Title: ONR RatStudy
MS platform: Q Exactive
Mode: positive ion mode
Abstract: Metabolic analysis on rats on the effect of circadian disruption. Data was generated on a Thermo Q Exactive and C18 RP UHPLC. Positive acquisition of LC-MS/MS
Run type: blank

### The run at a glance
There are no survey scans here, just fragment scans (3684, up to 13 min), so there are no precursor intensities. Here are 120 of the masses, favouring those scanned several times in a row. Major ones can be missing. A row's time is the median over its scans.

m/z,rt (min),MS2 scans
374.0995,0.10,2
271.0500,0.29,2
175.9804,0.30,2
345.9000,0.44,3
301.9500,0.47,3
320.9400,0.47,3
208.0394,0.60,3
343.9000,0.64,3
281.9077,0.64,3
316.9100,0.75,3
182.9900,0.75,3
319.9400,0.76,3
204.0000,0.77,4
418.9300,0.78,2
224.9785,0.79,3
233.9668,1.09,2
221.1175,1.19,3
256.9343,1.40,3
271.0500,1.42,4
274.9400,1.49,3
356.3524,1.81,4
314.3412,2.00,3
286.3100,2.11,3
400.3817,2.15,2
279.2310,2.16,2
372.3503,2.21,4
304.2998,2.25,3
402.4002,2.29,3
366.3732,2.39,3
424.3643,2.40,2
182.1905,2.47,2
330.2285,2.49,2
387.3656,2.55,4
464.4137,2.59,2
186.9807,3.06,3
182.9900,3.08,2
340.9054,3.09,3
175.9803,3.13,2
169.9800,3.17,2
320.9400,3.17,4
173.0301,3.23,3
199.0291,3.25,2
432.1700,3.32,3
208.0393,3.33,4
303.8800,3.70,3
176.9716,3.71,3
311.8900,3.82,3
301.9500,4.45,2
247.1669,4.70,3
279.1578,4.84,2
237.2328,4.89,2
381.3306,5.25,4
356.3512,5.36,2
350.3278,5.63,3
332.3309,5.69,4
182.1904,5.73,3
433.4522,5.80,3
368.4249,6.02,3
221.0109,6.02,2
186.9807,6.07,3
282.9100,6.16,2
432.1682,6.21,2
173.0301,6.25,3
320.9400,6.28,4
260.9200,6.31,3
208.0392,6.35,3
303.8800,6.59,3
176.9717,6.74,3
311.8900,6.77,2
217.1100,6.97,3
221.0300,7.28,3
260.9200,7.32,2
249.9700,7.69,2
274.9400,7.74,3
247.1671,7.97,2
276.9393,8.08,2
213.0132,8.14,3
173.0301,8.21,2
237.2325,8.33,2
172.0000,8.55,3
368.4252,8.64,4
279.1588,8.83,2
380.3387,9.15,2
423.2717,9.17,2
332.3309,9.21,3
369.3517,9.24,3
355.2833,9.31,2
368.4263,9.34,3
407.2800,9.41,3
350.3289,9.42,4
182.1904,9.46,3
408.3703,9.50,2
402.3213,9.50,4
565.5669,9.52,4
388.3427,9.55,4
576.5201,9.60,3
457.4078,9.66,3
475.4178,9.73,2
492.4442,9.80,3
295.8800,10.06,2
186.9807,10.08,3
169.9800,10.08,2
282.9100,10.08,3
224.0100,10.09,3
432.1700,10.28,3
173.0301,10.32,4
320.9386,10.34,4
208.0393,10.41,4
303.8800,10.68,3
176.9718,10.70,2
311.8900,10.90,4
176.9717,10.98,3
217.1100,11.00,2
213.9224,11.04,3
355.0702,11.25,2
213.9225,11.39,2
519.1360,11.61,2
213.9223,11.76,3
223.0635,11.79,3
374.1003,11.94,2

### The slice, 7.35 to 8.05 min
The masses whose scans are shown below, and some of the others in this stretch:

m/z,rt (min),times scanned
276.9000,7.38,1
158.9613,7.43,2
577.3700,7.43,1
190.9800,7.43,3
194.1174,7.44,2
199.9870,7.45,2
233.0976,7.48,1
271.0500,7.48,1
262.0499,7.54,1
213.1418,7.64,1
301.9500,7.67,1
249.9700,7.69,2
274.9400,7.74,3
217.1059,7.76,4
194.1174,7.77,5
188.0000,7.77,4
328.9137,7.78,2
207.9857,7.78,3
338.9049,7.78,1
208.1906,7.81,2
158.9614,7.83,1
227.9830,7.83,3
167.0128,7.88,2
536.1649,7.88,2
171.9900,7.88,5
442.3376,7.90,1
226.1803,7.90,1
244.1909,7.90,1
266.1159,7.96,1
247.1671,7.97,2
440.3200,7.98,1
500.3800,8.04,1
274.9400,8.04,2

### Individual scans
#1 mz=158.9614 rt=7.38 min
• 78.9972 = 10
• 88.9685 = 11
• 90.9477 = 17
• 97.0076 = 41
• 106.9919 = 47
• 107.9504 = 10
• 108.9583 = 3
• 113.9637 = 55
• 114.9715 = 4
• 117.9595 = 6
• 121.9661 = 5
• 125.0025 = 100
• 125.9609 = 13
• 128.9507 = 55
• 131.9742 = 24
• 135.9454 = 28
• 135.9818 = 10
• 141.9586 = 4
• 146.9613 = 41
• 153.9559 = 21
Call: Likely salt cluster ion. Confidence 0.80.

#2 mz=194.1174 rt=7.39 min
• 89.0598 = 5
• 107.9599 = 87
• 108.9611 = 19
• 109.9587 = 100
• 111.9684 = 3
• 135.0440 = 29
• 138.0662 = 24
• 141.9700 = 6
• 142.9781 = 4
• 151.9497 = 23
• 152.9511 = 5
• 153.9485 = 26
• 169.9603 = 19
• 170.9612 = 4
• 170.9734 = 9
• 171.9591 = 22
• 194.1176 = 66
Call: Composition C11H16NO2+; not identified further. Much of the strong signal is not assigned to this ion.

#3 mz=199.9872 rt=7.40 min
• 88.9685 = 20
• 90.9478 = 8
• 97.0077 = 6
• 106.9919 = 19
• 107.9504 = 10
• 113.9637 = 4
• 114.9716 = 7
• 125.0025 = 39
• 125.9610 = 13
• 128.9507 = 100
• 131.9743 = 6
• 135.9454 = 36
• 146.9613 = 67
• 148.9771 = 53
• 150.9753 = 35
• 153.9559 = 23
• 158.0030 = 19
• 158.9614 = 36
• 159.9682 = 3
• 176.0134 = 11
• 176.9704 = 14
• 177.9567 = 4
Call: Likely inorganic or metal-containing ion. Confidence 0.80.

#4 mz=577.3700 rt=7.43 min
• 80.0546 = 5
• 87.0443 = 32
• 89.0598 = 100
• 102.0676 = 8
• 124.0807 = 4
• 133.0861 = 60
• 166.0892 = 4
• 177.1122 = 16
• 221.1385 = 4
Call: Unknown.

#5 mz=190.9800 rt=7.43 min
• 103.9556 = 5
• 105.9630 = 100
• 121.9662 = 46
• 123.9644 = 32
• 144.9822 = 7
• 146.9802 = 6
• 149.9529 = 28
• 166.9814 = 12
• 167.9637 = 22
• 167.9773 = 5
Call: Likely inorganic or metal-containing ion. Confidence 0.80.

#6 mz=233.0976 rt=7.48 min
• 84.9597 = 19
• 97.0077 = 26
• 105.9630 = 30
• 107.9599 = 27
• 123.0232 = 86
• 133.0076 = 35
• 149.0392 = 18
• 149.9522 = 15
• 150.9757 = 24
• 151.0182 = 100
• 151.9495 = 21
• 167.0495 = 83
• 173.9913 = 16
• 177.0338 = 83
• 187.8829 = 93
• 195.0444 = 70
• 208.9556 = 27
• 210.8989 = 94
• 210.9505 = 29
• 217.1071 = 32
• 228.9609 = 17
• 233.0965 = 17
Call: Reads as calcium adduct ion (CaC8H21N2OS+). Confidence 0.61.

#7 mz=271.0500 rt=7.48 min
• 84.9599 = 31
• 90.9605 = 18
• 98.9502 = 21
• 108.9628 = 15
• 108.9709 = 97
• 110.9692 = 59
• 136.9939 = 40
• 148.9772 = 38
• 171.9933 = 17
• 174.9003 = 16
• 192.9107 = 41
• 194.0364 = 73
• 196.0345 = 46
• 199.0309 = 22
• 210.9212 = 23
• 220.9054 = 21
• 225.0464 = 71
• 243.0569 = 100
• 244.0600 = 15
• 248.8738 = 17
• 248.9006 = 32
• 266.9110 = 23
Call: Likely metal adduct ion. Confidence 0.59.

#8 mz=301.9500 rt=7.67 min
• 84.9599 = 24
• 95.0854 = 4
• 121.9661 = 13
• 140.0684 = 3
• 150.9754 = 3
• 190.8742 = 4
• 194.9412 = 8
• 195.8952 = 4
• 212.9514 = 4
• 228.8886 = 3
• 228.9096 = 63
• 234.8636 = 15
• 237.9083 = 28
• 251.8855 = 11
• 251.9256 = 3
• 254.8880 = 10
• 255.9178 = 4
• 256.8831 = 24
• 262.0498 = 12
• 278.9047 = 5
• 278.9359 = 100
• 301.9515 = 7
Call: Likely inorganic or metal-containing ion. Confidence 0.80.

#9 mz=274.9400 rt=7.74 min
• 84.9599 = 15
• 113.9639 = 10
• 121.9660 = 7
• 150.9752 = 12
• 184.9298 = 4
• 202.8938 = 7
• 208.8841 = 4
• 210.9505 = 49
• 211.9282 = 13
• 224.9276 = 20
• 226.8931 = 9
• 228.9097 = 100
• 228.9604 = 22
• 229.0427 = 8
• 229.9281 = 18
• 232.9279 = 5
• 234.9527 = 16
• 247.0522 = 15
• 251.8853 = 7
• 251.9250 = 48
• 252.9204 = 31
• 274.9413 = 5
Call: Likely inorganic or metal-containing ion. Confidence 0.80.

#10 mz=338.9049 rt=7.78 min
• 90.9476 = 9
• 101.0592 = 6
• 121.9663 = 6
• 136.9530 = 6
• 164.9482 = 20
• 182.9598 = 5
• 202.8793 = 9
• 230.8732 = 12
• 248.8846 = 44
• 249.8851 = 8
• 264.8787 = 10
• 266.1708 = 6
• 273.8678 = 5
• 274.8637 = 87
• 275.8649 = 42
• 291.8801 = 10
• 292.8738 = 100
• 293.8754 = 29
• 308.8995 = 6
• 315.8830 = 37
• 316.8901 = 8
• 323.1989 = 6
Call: Likely inorganic or metal-containing ion. Confidence 0.80.

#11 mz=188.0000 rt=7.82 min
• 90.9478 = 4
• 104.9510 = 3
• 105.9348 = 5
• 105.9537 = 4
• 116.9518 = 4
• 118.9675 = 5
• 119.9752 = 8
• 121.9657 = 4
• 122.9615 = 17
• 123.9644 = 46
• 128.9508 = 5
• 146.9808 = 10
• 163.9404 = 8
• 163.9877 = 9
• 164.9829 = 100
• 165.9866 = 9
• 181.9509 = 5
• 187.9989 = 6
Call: Likely inorganic or metal-containing ion. Confidence 0.80.

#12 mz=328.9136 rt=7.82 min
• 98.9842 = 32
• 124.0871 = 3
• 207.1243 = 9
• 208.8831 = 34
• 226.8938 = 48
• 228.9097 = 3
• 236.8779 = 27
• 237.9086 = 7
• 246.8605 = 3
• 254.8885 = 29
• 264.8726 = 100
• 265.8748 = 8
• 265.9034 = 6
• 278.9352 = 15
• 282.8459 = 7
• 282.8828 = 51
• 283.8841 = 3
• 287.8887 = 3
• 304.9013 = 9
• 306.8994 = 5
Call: Likely inorganic or metal-containing ion. Confidence 0.80.

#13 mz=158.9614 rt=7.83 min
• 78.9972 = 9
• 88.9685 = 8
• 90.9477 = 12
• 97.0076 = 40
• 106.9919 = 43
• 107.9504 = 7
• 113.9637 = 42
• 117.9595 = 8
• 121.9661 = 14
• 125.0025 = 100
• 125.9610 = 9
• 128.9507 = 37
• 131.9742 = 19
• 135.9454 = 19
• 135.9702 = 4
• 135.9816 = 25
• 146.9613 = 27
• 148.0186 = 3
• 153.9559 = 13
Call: Likely salt cluster ion. A better scan would help confirm this. Confidence 0.78.

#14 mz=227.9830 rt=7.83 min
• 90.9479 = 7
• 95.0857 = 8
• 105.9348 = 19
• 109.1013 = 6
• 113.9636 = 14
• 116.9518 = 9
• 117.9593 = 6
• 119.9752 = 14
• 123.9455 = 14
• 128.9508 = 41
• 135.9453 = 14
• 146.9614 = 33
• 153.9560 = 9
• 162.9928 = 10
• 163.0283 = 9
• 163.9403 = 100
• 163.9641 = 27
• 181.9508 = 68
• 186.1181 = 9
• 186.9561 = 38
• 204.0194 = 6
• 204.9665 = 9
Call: Likely inorganic or metal-containing ion. Confidence 0.80.

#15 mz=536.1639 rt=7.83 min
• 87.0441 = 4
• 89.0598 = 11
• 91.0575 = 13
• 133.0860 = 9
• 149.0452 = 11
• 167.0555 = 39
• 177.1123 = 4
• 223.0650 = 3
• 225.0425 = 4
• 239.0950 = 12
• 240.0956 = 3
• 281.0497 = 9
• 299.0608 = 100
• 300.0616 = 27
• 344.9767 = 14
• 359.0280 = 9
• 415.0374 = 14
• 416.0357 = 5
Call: Likely siloxane background ion. Confidence 0.95.

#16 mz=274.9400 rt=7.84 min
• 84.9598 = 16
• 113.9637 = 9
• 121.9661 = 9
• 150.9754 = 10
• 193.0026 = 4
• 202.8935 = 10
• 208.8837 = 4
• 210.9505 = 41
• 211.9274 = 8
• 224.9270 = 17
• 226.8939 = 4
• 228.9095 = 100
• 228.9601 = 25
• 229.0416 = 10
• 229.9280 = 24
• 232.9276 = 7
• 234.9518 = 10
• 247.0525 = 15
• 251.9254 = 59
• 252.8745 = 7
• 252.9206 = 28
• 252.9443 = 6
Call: Likely inorganic or metal-containing ion. Confidence 0.80.

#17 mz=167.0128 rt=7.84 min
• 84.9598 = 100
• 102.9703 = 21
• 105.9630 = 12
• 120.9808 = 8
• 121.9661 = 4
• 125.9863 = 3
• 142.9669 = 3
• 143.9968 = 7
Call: Likely inorganic or metal-containing ion. Confidence 0.80.

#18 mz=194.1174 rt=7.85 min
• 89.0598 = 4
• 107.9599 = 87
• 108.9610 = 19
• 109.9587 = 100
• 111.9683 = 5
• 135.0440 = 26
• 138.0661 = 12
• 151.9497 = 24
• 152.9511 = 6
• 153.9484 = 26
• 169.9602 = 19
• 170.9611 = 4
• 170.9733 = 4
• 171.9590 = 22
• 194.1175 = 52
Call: Best ion formula, uncertain: C11H16NO2+. This spectrum alone may not be enough to confirm it. Much of the strong signal is not assigned to this ion.

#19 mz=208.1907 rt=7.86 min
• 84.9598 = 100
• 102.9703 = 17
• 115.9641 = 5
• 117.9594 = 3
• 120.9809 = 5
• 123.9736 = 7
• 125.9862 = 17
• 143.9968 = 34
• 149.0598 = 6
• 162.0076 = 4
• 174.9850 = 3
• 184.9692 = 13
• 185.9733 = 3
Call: Best ion formula, uncertain: C10H26NO3+. This spectrum alone may not be enough to confirm it. Much of the strong signal is not assigned to this ion.

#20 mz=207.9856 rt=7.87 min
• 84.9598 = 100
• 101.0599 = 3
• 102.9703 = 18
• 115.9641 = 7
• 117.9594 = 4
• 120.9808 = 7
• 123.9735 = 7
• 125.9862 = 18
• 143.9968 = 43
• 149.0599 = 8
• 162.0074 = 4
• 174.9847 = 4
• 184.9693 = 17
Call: Likely inorganic or metal-containing ion. Confidence 0.80.

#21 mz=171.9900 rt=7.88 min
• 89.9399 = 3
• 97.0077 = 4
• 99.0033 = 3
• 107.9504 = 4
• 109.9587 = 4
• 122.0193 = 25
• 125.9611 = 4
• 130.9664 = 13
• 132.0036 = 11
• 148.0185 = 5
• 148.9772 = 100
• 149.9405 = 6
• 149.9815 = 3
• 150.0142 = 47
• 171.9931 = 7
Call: Reads as iron adduct ion (FeC2H9N2O2Na+). Confidence 0.91.

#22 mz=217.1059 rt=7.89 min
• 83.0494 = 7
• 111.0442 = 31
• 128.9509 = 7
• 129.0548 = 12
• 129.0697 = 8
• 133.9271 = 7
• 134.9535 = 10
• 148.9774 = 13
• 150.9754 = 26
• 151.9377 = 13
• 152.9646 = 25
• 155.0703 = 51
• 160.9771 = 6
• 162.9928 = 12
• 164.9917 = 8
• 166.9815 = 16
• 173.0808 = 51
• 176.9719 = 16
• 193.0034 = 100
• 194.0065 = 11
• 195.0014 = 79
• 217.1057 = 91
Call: Best ion formula, uncertain: C10H17O5+. Much of the strong signal is not assigned to this ion.

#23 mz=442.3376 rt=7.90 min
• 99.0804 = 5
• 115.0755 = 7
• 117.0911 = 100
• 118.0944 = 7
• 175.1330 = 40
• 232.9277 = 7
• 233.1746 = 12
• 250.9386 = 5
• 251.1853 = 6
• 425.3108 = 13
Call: [M+NH4]+ of C21H44O8, probably PPG (7), CC(O)COC(C)COC(C)COC(C)COC(C)COC(C)COC(C)CO. Confidence 0.75.
Peak assignments: m/z 425.3108 C21H45O8+ (loss of NH3); m/z 251.1853 C12H27O5+; m/z 233.1746 C12H25O4+; m/z 175.1330 C9H19O3+; m/z 117.0911 C6H13O2+; m/z 115.0755 C6H11O2+; m/z 99.0804 C6H11O+
Ranked candidates for C21H44O8 [M+NH4]+: PPG (7), CC(O)COC(C)COC(C)COC(C)COC(C)COC(C)COC(C)CO: 0.75; CC(O)COCC(C)OCC(C)OCC(C)OCC(C)OCC(C)OCC(C)O: 0.04; something else: 0.21

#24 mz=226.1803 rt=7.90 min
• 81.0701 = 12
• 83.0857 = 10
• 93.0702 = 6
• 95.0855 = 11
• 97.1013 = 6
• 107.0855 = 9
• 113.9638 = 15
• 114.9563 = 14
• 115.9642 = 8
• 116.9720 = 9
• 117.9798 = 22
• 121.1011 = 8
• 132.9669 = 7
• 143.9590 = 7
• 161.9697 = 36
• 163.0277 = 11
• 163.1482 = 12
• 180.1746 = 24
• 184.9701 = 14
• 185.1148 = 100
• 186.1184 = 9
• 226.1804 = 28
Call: Composition C13H24NO2+; not identified further. This ion alone may not settle the call. Much of the strong signal is not assigned to this ion.

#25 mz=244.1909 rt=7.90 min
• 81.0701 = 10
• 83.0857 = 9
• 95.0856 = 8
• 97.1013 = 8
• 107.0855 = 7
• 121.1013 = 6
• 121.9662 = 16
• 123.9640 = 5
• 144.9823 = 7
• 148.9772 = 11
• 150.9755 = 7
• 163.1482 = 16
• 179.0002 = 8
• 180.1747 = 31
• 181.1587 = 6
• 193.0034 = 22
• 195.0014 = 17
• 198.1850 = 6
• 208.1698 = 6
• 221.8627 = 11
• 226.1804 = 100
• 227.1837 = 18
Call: [M+H]+ of C13H25NO3. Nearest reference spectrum N-Undecanoylglycine, CCCCCCCCCCC(=O)NCC(=O)O; the fit is partial, so an isomer is as likely. Chain, branch and double-bond positions are not determined.
Peak assignments: m/z 226.1804 C13H24NO2+ (loss of H2O); m/z 198.1850 C12H24NO+ (loss of CH2O2); m/z 181.1587 C12H21O+ (loss of CH5NO2); m/z 180.1747 C12H22N+ (loss of CH2O2 + H2O); m/z 163.1482 C12H19+; m/z 121.1013 C9H13+; m/z 107.0855 C8H11+; m/z 97.1013 C7H13+; m/z 95.0856 C7H11+; m/z 83.0857 C6H11+; m/z 81.0701 C6H9+

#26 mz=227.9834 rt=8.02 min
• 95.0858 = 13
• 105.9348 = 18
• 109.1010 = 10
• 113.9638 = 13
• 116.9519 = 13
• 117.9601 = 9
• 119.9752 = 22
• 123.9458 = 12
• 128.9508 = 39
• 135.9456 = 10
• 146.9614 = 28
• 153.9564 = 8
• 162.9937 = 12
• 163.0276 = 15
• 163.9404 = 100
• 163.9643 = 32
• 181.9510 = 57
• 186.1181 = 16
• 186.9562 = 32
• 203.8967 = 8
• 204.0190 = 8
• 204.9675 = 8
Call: Likely inorganic or metal-containing ion. A better scan would help confirm this. Confidence 0.77.

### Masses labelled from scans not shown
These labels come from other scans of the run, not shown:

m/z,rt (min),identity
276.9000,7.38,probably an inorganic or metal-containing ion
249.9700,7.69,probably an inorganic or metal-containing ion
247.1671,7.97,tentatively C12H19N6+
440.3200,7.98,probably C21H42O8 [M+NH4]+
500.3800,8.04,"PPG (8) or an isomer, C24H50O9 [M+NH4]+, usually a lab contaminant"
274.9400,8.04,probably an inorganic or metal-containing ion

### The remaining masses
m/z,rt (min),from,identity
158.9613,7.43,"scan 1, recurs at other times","probably a salt cluster ion (perhaps background, or a peak's tail)"
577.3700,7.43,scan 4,unknown
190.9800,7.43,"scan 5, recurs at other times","probably an inorganic or metal-containing ion (perhaps background, or a peak's tail)"
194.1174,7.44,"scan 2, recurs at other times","probably C11H16NO2+ (the spectrum may be mixed) (perhaps background, or a peak's tail)"
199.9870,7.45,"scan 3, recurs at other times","probably an inorganic or metal-containing ion (perhaps background, or a peak's tail)"
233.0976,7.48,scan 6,probably a calcium adduct ion
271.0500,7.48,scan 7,probably a metal adduct ion
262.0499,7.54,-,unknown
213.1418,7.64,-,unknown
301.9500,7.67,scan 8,probably an inorganic or metal-containing ion
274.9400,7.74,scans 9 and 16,probably an inorganic or metal-containing ion
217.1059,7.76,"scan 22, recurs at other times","tentatively C10H17O5+ (the spectrum may be mixed) (perhaps background, or a peak's tail)"
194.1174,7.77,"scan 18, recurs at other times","tentatively C11H16NO2+ (the spectrum may be mixed) (perhaps background, or a peak's tail)"
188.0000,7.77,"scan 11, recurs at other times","probably an inorganic or metal-containing ion (perhaps background, or a peak's tail)"
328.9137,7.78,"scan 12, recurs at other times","probably an inorganic or metal-containing ion (perhaps background, or a peak's tail)"
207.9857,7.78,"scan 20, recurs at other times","probably an inorganic or metal-containing ion (perhaps background, or a peak's tail)"
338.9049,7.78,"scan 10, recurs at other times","probably an inorganic or metal-containing ion (perhaps background, or a peak's tail)"
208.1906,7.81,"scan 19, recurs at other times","tentatively C10H26NO3+ (the spectrum may be mixed) (perhaps background, or a peak's tail)"
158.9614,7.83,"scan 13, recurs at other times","probably a salt cluster ion (perhaps background, or a peak's tail)"
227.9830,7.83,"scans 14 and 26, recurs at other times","probably an inorganic or metal-containing ion (perhaps background, or a peak's tail)"
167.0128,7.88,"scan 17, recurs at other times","probably an inorganic or metal-containing ion (perhaps background, or a peak's tail)"
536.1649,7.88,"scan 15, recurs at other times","probably a siloxane background ion (perhaps background, or a peak's tail)"
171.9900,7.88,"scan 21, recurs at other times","probably an iron adduct ion (perhaps background, or a peak's tail)"
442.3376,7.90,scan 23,"likely PPG (7), C21H44O8 [M+NH4]+, usually a lab contaminant"
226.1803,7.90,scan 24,probably C13H24NO2+ (the spectrum may be mixed)
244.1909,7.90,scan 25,"tentatively N-Undecanoylglycine or an isomer, C13H25NO3 [M+H]+"
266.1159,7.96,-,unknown